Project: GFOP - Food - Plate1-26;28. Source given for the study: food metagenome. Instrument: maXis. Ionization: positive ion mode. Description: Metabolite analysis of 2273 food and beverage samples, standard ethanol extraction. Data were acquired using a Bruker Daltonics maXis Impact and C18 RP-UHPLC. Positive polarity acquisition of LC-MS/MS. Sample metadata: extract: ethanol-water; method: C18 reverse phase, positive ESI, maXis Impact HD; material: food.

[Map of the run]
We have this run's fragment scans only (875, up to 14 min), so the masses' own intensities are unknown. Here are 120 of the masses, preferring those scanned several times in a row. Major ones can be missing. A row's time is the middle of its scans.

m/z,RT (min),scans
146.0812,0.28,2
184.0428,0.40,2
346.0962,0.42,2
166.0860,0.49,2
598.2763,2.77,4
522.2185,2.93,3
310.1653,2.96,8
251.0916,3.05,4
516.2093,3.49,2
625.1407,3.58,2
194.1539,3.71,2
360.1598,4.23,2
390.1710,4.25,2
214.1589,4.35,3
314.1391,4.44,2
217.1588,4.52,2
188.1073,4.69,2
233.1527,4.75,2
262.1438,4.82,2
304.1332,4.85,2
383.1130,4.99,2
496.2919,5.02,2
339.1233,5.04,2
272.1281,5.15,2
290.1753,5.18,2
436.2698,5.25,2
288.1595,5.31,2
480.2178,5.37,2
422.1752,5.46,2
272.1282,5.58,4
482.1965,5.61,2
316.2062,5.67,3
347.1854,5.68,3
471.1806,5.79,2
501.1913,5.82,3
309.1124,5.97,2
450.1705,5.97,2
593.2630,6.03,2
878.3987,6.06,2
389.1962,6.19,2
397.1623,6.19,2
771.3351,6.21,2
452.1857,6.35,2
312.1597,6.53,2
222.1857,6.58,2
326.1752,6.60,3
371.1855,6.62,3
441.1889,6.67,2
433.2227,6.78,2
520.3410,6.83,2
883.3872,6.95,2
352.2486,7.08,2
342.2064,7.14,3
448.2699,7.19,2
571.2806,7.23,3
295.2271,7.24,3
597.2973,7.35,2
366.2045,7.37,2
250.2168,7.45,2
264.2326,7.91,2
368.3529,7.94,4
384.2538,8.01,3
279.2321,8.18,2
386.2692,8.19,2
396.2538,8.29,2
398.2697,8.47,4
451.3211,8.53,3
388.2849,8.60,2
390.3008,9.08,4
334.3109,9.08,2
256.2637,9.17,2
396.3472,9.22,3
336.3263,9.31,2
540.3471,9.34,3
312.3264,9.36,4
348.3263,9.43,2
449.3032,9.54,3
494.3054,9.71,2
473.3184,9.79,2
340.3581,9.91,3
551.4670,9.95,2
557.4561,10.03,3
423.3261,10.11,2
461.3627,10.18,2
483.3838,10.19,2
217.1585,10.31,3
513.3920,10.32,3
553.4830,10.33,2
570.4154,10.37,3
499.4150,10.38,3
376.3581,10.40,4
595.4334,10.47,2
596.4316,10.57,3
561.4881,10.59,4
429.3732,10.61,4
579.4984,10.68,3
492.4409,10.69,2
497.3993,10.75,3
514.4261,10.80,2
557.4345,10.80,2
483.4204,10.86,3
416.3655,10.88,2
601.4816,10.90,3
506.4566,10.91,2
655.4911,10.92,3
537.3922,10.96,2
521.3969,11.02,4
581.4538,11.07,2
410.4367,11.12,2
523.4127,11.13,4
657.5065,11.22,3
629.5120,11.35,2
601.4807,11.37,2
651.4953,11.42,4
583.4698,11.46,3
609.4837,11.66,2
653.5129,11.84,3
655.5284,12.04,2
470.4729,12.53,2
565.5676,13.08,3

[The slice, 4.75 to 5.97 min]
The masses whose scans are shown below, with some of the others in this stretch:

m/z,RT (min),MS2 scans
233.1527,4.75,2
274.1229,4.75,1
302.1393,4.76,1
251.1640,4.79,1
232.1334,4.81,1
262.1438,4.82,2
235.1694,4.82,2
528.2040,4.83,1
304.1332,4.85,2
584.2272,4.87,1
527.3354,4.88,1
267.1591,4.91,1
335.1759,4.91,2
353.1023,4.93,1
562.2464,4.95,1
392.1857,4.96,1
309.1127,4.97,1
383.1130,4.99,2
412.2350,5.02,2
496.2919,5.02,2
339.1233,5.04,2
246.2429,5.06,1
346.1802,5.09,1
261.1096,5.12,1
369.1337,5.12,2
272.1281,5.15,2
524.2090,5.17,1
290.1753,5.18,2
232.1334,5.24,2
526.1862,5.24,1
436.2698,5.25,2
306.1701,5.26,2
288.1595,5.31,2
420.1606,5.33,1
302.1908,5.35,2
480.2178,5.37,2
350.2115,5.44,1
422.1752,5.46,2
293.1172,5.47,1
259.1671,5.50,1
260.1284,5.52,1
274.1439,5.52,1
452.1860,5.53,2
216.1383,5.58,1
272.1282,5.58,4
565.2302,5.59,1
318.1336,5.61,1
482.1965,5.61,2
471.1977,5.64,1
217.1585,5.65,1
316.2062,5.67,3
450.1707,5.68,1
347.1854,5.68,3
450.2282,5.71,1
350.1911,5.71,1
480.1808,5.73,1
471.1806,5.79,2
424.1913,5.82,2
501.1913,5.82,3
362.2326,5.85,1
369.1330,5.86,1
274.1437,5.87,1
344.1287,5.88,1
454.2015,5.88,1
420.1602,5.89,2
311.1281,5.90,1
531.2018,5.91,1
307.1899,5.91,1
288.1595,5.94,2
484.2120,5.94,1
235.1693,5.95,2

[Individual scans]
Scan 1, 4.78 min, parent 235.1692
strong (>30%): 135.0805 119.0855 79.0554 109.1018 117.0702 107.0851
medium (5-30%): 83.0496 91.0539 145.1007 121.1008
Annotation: C15H23O2+; most likely C15H22O2 as [M+H]+. No structure assigned.
Annotated peaks:
83.0496: C5H7O+
91.0539: C7H7+
107.0851: C8H11+
109.1018: C8H13+
117.0702: C9H9+
119.0855: C9H11+
121.1008: C9H13+
135.0805: C9H11O+
145.1007: C11H13+
Ranked candidates for C15H22O2 [M+H]+:
Polygodial, CC1(C)CCCC2(C)C(C=O)C(C=O)=CCC12, p=15%
other, p=85%

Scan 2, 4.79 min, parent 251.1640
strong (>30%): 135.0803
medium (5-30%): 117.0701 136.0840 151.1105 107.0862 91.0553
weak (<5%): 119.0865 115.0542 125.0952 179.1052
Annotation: Best ion formula, uncertain: C15H23O3+. Another ion of the same compound would help confirm this.
Annotated peaks:
107.0862: C8H11+
115.0542: C9H7+
117.0701: C9H9+
125.0952: C8H13O+
135.0803: C9H11O+

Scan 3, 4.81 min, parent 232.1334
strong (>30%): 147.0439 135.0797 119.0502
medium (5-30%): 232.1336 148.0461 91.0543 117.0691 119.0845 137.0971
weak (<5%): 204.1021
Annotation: Composition C14H18NO2+; not identified further.
Annotated peaks:
91.0543: C7H7+
117.0691: C9H9+
119.0845: C9H11+
135.0797: C9H11O+
147.0439: C9H7O2+
232.1336: precursor

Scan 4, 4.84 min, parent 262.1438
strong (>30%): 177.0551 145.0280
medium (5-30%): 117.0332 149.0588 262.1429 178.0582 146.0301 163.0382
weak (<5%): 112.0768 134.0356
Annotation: Composition C15H20NO3+; not identified further.
Annotated peaks:
117.0332: C8H5O+
145.0280: C9H5O2+
149.0588: C9H9O2+
163.0382: C9H7O3+
177.0551: C10H9O3+
262.1429: precursor

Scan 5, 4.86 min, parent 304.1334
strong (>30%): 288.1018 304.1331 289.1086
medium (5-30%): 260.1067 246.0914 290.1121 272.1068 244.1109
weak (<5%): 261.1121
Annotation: Composition C20H18NO2+; not identified further.
Annotated peaks:
246.0914: C17H12NO+
260.1067: C18H14NO+
272.1068: C19H14NO+
288.1018: C19H14NO2+
289.1086: C19H15NO2+•
304.1331: precursor

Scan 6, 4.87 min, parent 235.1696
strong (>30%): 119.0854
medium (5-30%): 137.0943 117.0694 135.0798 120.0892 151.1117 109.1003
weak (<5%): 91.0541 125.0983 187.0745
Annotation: C15H23O2+; most likely C15H22O2 as [M+H]+. No structure assigned.
Annotated peaks:
91.0541: C7H7+
109.1003: C8H13+
117.0694: C9H9+
119.0854: C9H11+
135.0798: C9H11O+
151.1117: C10H15O+

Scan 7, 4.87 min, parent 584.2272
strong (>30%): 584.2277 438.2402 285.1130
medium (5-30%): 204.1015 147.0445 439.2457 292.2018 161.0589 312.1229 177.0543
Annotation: Ranked ion formulas (unconfirmed): C26H38N3O10S+ 0.11. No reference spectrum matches.

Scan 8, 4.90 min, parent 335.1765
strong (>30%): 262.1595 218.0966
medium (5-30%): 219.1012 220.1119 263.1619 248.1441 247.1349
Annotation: Tentatively CC(C)c1ccc(C2NC(C(=O)O)Cc3c2[nH]c2ccccc32)cc1 (C21H22N2O2, [M+H]+).
Annotated peaks:
218.0966: C16H12N+
220.1119: C16H14N+
247.1349: C18H17N+•
248.1441: C18H18N+
262.1595: C19H20N+
Ranked candidates for C21H22N2O2 [M+H]+:
CC(C)c1ccc(C2NC(C(=O)O)Cc3c2[nH]c2ccccc32)cc1, p=60%
other, p=40%

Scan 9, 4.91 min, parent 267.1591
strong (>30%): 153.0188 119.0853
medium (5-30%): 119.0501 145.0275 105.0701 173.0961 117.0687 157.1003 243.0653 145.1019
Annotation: Composition C15H23O4+; not identified further.
Annotated peaks:
105.0701: C8H9+
119.0501: C8H7O+
119.0853: C9H11+
145.0275: C9H5O2+
145.1019: C11H13+
153.0188: C7H5O4+
157.1003: C12H13+
173.0961: C12H13O+

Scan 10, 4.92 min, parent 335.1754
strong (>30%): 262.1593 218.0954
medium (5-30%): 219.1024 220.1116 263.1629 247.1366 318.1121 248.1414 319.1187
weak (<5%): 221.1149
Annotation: Tentatively CC(C)c1ccc(C2NC(C(=O)O)Cc3c2[nH]c2ccccc32)cc1 (C21H22N2O2, [M+H]+).
Annotated peaks:
218.0954: C16H12N+
220.1116: C16H14N+
262.1593: C19H20N+
Ranked candidates for C21H22N2O2 [M+H]+:
CC(C)c1ccc(C2NC(C(=O)O)Cc3c2[nH]c2ccccc32)cc1, p=61%
other, p=39%

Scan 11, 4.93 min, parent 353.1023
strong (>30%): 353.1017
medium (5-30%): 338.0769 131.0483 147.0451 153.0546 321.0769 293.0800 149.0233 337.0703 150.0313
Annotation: C20H17O6+; most likely C20H16O6 as [M+H]+. No structure assigned.

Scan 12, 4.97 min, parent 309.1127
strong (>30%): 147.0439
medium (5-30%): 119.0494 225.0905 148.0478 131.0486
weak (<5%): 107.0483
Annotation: Level 2: Bisdemethoxycurcumin | C19H16O4 | [M+H]+ | O=C(C=Cc1ccc(O)cc1)CC(=O)C=Cc1ccc(O)cc1.
Annotated peaks:
107.0483: C7H7O+
119.0494: C8H7O+
131.0486: C9H7O+
147.0439: C9H7O2+ coumaroyl acylium
225.0905: C15H13O2+

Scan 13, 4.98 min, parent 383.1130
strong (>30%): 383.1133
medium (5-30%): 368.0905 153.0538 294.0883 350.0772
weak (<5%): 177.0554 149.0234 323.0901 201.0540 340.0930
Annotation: C21H19O7+; most likely C21H18O7 as [M+H]+. No structure assigned.
Annotated peaks:
149.0234: C8H5O3+
153.0538: C8H9O3+
177.0554: C10H9O3+
201.0540: C12H9O3+
294.0883: C18H14O4+•
323.0901: C19H15O5+
340.0930: C19H16O6+•
350.0772: C20H14O6+•
383.1133: precursor
Ranked candidates for C21H18O7 [M+H]+:
COc1cc(C=CC2=CC(=O)C(=Cc3cc(O)c(O)c(OC)c3)O2)ccc1O, p=47%
other, p=53%

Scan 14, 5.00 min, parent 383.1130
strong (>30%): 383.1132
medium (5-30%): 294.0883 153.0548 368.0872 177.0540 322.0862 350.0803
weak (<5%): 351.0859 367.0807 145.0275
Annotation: C21H19O7+; most likely C21H18O7 as [M+H]+. No structure assigned.
Annotated peaks:
145.0275: C9H5O2+
153.0548: C8H9O3+
177.0540: C10H9O3+
294.0883: C18H14O4+•
351.0859: C20H15O6+
367.0807: C20H15O7+
383.1132: precursor
Ranked candidates for C21H18O7 [M+H]+:
COc1cc(C=CC2=CC(=O)C(=Cc3cc(O)c(O)c(OC)c3)O2)ccc1O, p=47%
other, p=53%

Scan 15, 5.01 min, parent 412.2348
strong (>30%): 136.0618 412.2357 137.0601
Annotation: Tentatively CCCCCC(CC(=O)CCc1ccc(O)c(OC)c1)n1cnc2c(N)ncnc21 (C22H29N5O3, [M+H]+).
Annotated peaks:
136.0618: C5H6N5+
137.0601: C8H9O2+
412.2357: precursor
Ranked candidates for C22H29N5O3 [M+H]+:
CCCCCC(CC(=O)CCc1ccc(O)c(OC)c1)n1cnc2c(N)ncnc21, p=65%
other, p=35%

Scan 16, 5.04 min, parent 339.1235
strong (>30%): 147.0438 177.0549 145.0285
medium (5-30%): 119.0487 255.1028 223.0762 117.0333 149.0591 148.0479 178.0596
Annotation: Level 2: Demethoxycurcumin | C20H18O5 | [M+H]+ | COc1cc(C=CC(=O)CC(=O)C=Cc2ccc(O)cc2)ccc1O.
Annotated peaks:
117.0333: C8H5O+
119.0487: C8H7O+
145.0285: C9H5O2+
147.0438: C9H7O2+ coumaroyl acylium
149.0591: C9H9O2+
177.0549: C10H9O3+ feruloyl acylium
223.0762: C15H11O2+

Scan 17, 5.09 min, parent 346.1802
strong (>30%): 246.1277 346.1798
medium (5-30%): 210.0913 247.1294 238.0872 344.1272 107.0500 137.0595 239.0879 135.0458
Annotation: Best ion formula, uncertain: C23H24NO2+.
Annotated peaks:
107.0500: C7H7O+
137.0595: C8H9O2+
210.0913: C14H12NO+
246.1277: C18H16N+
346.1798: precursor

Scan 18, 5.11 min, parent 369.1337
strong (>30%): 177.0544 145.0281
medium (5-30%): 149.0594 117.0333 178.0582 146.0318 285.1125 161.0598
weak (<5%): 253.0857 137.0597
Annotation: C21H20O6, seen as [M+H]+. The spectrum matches curcumin, COc1cc(C=CC(=O)CC(=O)C=Cc2ccc(O)c(OC)c2)ccc1O (MSI level 2).
Annotated peaks:
117.0333: C8H5O+
137.0597: C8H9O2+
145.0281: C9H5O2+
149.0594: C9H9O2+
161.0598: C10H9O2+
177.0544: C10H9O3+ feruloyl acylium
253.0857: C16H13O3+
285.1125: C17H17O4+

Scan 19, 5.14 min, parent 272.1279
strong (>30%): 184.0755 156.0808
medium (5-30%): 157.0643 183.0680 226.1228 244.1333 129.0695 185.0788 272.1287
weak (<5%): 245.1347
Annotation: C16H18NO3+ fits the precursor's mass; [M+H]+ of C16H17NO3. Structure not assigned.
Annotated peaks:
129.0695: C10H9+
156.0808: C11H10N+
157.0643: C11H9O+
183.0680: C12H9NO+•
184.0755: C12H10NO+
226.1228: C15H16NO+
244.1333: C15H18NO2+
272.1287: precursor

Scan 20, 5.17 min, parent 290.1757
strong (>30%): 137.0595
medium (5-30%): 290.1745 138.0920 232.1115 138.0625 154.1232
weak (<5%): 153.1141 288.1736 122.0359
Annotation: Composition C17H24NO3+; not identified further.
Annotated peaks:
137.0595: C8H9O2+
138.0920: C8H12NO+
154.1232: C9H16NO+
290.1745: precursor

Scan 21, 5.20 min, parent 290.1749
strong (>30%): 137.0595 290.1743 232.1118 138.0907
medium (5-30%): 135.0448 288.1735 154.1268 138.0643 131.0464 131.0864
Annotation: Composition C17H24NO3+; not identified further. A better scan would help confirm this.
Annotated peaks:
131.0864: C10H11+
135.0448: C8H7O2+
137.0595: C8H9O2+
138.0907: C8H12NO+
290.1743: precursor

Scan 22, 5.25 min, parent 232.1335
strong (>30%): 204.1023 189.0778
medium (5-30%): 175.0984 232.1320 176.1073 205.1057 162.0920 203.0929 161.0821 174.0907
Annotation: C14H18NO2+; most likely C14H17NO2 as [M+H]+. No structure assigned.
Annotated peaks:
162.0920: C10H12NO+
174.0907: C11H12NO+
175.0984: C11H13NO+•
176.1073: C11H14NO+
189.0778: C11H11NO2+•
204.1023: C12H14NO2+
232.1320: precursor
Ranked candidates for C14H17NO2 [M+H]+:
6-ethoxy-2,2,4-trimethylquinolin-8-one, CCOC1=CC(=O)C2=NC(C)(C)C=C(C)C2=C1, p=17%
other, p=83%

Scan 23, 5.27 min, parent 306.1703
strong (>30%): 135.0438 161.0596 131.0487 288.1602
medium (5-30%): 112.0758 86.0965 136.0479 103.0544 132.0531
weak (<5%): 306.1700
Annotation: C17H24NO4+; most likely C17H23NO4 as [M+H]+. No structure assigned.
Annotated peaks:
86.0965: C5H12N+
103.0544: C8H7+
112.0758: C6H10NO+
131.0487: C9H7O+
135.0438: C8H7O2+
161.0596: C10H9O2+
288.1602: C17H22NO3+
306.1700: precursor

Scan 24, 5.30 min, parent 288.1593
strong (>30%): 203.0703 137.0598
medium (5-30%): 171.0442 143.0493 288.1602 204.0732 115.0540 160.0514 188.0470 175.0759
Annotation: Composition C17H22NO3+; not identified further.
Annotated peaks:
115.0540: C9H7+
137.0598: C8H9O2+
143.0493: C10H7O+
171.0442: C11H7O2+
175.0759: C11H11O2+
203.0703: C12H11O3+
288.1602: precursor

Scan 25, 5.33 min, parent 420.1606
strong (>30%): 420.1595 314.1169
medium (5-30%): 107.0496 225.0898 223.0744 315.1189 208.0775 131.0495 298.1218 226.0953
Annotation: Likely metal adduct ion.

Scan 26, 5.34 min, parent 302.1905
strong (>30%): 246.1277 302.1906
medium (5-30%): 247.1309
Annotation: Best ion formula, uncertain: C22H24N+.
Annotated peaks:
246.1277: C18H16N+
302.1906: precursor

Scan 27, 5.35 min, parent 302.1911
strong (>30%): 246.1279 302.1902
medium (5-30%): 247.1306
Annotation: Best ion formula, uncertain: C22H24N+. A better scan would help confirm this.
Annotated peaks:
246.1279: C18H16N+
302.1902: precursor

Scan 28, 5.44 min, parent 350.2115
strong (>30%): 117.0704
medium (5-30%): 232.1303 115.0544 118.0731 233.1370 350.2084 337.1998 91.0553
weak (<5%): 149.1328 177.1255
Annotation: Composition C23H28NO2+; not identified further.
Annotated peaks:
115.0544: C9H7+
117.0704: C9H9+
149.1328: C11H17+
350.2084: precursor

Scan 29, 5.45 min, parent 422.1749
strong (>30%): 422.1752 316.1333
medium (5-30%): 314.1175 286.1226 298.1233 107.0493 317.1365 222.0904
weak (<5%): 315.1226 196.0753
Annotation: By mass alone: 107.0493 C7H7O+. Ranked ion formulas (unconfirmed): C20H28N3O5S+ 0.43. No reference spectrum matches.

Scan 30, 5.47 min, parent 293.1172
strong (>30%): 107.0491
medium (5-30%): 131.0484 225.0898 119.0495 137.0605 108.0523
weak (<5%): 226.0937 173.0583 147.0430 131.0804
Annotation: C19H17O3+; most likely C19H16O3 as [M+H]+. No structure assigned.
Annotated peaks:
107.0491: C7H7O+
119.0495: C8H7O+
131.0484: C9H7O+
137.0605: C8H9O2+

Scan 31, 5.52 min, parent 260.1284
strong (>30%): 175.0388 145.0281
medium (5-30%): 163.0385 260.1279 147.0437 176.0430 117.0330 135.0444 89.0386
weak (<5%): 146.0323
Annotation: C15H17NO3, seen as [M+H]+. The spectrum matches Ilepcimide, O=C(C=Cc1ccc2c(c1)OCO2)N1CCCCC1 (MSI level 2).
Annotated peaks:
89.0386: C7H5+
117.0330: C8H5O+
135.0444: C8H7O2+
145.0281: C9H5O2+
147.0437: C9H7O2+ coumaroyl acylium
163.0385: C9H7O3+ caffeoyl acylium
175.0388: C10H7O3+
260.1279: precursor

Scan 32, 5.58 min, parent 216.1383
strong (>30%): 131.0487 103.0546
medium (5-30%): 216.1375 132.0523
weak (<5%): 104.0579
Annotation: Composition C14H18NO+; not identified further. Likely class: Cinnamic acids and derivatives.
Annotated peaks:
103.0546: C8H7+
131.0487: C9H7O+
216.1375: precursor

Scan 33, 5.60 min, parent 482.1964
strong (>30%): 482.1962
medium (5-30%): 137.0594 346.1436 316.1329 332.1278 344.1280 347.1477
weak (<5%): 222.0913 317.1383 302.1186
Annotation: Ranked ion formulas (unconfirmed): C22H32N3O7S+ 0.26. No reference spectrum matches.

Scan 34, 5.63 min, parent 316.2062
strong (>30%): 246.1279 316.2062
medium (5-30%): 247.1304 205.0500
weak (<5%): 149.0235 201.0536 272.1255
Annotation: Composition C23H26N+; not identified further.
Annotated peaks:
246.1279: C18H16N+
316.2062: precursor

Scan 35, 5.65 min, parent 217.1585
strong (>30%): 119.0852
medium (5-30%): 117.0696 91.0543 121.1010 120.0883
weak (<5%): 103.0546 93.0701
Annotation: Composition C15H21O+; not identified further. Likely class: Prenol lipids.
Annotated peaks:
91.0543: C7H7+
103.0546: C8H7+
117.0696: C9H9+
119.0852: C9H11+
121.1010: C9H13+

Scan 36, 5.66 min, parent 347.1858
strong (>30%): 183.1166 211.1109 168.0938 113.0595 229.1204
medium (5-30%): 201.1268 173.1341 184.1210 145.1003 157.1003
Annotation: C20H27O5+; most likely C20H26O5 as [M+H]+. No structure assigned.
Annotated peaks:
113.0595: C6H9O2+
145.1003: C11H13+
157.1003: C12H13+
168.0938: C13H12+•
183.1166: C14H15+
201.1268: C14H17O+
211.1109: C15H15O+

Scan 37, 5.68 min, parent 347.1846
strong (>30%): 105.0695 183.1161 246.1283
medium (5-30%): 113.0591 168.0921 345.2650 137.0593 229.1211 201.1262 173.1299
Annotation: C20H27O5+; most likely C20H26O5 as [M+H]+. No structure assigned. A better scan would help confirm this.
Annotated peaks:
105.0695: C8H9+
113.0591: C6H9O2+
137.0593: C8H9O2+
183.1161: C14H15+

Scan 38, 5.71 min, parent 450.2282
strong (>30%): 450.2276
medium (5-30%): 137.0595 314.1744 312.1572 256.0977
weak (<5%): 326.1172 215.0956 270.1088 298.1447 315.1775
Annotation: Best ion formula, uncertain: C27H32NO5+.
Annotated peaks:
137.0595: C8H9O2+
256.0977: C15H14NO3+
298.1447: C18H20NO3+
314.1744: C19H24NO3+
450.2276: precursor

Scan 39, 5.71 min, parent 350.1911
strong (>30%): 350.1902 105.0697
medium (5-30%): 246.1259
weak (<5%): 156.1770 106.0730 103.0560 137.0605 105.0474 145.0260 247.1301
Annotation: By mass alone: 105.0697 C8H9+. Ranked ion formulas (unconfirmed): C16H33NO3PS+ 0.14. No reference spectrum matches.

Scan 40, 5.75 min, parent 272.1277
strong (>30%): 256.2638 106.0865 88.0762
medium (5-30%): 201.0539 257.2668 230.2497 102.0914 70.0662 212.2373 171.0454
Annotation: Composition C16H18NO3+; not identified further. A better scan would help confirm this. Much of the strong signal is not assigned to this ion.

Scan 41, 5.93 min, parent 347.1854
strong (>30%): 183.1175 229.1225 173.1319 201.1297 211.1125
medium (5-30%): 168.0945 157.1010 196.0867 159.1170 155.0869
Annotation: C20H27O5+; most likely C20H26O5 as [M+H]+. No structure assigned.
Annotated peaks:
157.1010: C12H13+
159.1170: C12H15+
173.1319: C13H17+
183.1175: C14H15+
211.1125: C15H15O+
229.1225: C15H17O2+

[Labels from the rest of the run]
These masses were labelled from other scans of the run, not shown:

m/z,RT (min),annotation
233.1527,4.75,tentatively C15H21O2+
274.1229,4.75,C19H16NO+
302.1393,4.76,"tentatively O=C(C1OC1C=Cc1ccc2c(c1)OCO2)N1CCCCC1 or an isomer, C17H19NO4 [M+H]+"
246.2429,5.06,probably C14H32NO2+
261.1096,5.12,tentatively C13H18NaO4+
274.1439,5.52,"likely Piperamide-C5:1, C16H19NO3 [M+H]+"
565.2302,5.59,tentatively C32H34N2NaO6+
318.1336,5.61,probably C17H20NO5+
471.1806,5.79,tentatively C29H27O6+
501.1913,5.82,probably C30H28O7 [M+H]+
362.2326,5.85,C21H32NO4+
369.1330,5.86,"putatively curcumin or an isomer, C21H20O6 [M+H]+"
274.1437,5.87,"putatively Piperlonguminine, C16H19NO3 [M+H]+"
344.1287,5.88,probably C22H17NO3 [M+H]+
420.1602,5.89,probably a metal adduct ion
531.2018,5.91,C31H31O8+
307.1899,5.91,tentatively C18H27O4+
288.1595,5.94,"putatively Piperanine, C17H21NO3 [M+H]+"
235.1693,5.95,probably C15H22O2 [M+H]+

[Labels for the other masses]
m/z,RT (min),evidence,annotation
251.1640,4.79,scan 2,tentatively C15H23O3+
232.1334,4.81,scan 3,C14H18NO2+
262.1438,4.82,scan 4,C15H20NO3+
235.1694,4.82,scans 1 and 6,probably C15H22O2 [M+H]+
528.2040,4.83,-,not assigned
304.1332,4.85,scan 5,C20H18NO2+
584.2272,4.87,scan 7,not assigned
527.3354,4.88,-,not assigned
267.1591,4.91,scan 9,C15H23O4+
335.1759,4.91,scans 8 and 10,"tentatively CC(C)c1ccc(C2NC(C(=O)O)Cc3c2[nH]c2ccccc32)cc1, C21H22N2O2 [M+H]+"
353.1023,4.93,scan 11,probably C20H16O6 [M+H]+
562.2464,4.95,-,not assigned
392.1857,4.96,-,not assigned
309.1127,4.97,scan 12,"putatively Bisdemethoxycurcumin, C19H16O4 [M+H]+"
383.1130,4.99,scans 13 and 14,probably C21H18O7 [M+H]+
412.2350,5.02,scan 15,"tentatively CCCCCC(CC(=O)CCc1ccc(O)c(OC)c1)n1cnc2c(N)ncnc21, C22H29N5O3 [M+H]+"
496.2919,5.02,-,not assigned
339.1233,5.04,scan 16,"putatively Demethoxycurcumin, C20H18O5 [M+H]+"
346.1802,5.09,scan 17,tentatively C23H24NO2+
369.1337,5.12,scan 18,"putatively curcumin, C21H20O6 [M+H]+"
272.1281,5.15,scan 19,probably C16H17NO3 [M+H]+
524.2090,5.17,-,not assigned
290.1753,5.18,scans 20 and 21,C17H24NO3+
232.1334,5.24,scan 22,probably C14H17NO2 [M+H]+
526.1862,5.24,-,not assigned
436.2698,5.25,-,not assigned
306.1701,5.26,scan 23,probably C17H23NO4 [M+H]+
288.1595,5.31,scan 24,C17H22NO3+
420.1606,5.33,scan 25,probably a metal adduct ion
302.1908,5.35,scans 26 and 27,tentatively C22H24N+
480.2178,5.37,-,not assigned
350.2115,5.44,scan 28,C23H28NO2+
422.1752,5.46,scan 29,not assigned
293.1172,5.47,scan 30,probably C19H16O3 [M+H]+
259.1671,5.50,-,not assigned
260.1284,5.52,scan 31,"putatively Ilepcimide, C15H17NO3 [M+H]+"
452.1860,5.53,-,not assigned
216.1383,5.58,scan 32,C14H18NO+
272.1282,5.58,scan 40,probably C16H18NO3+ (the spectrum may be mixed)
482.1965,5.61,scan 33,not assigned
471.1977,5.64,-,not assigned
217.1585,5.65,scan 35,C15H21O+
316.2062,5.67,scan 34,C23H26N+
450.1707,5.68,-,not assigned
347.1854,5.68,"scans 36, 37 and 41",probably C20H26O5 [M+H]+
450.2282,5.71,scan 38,tentatively C27H32NO5+
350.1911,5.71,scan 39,not assigned
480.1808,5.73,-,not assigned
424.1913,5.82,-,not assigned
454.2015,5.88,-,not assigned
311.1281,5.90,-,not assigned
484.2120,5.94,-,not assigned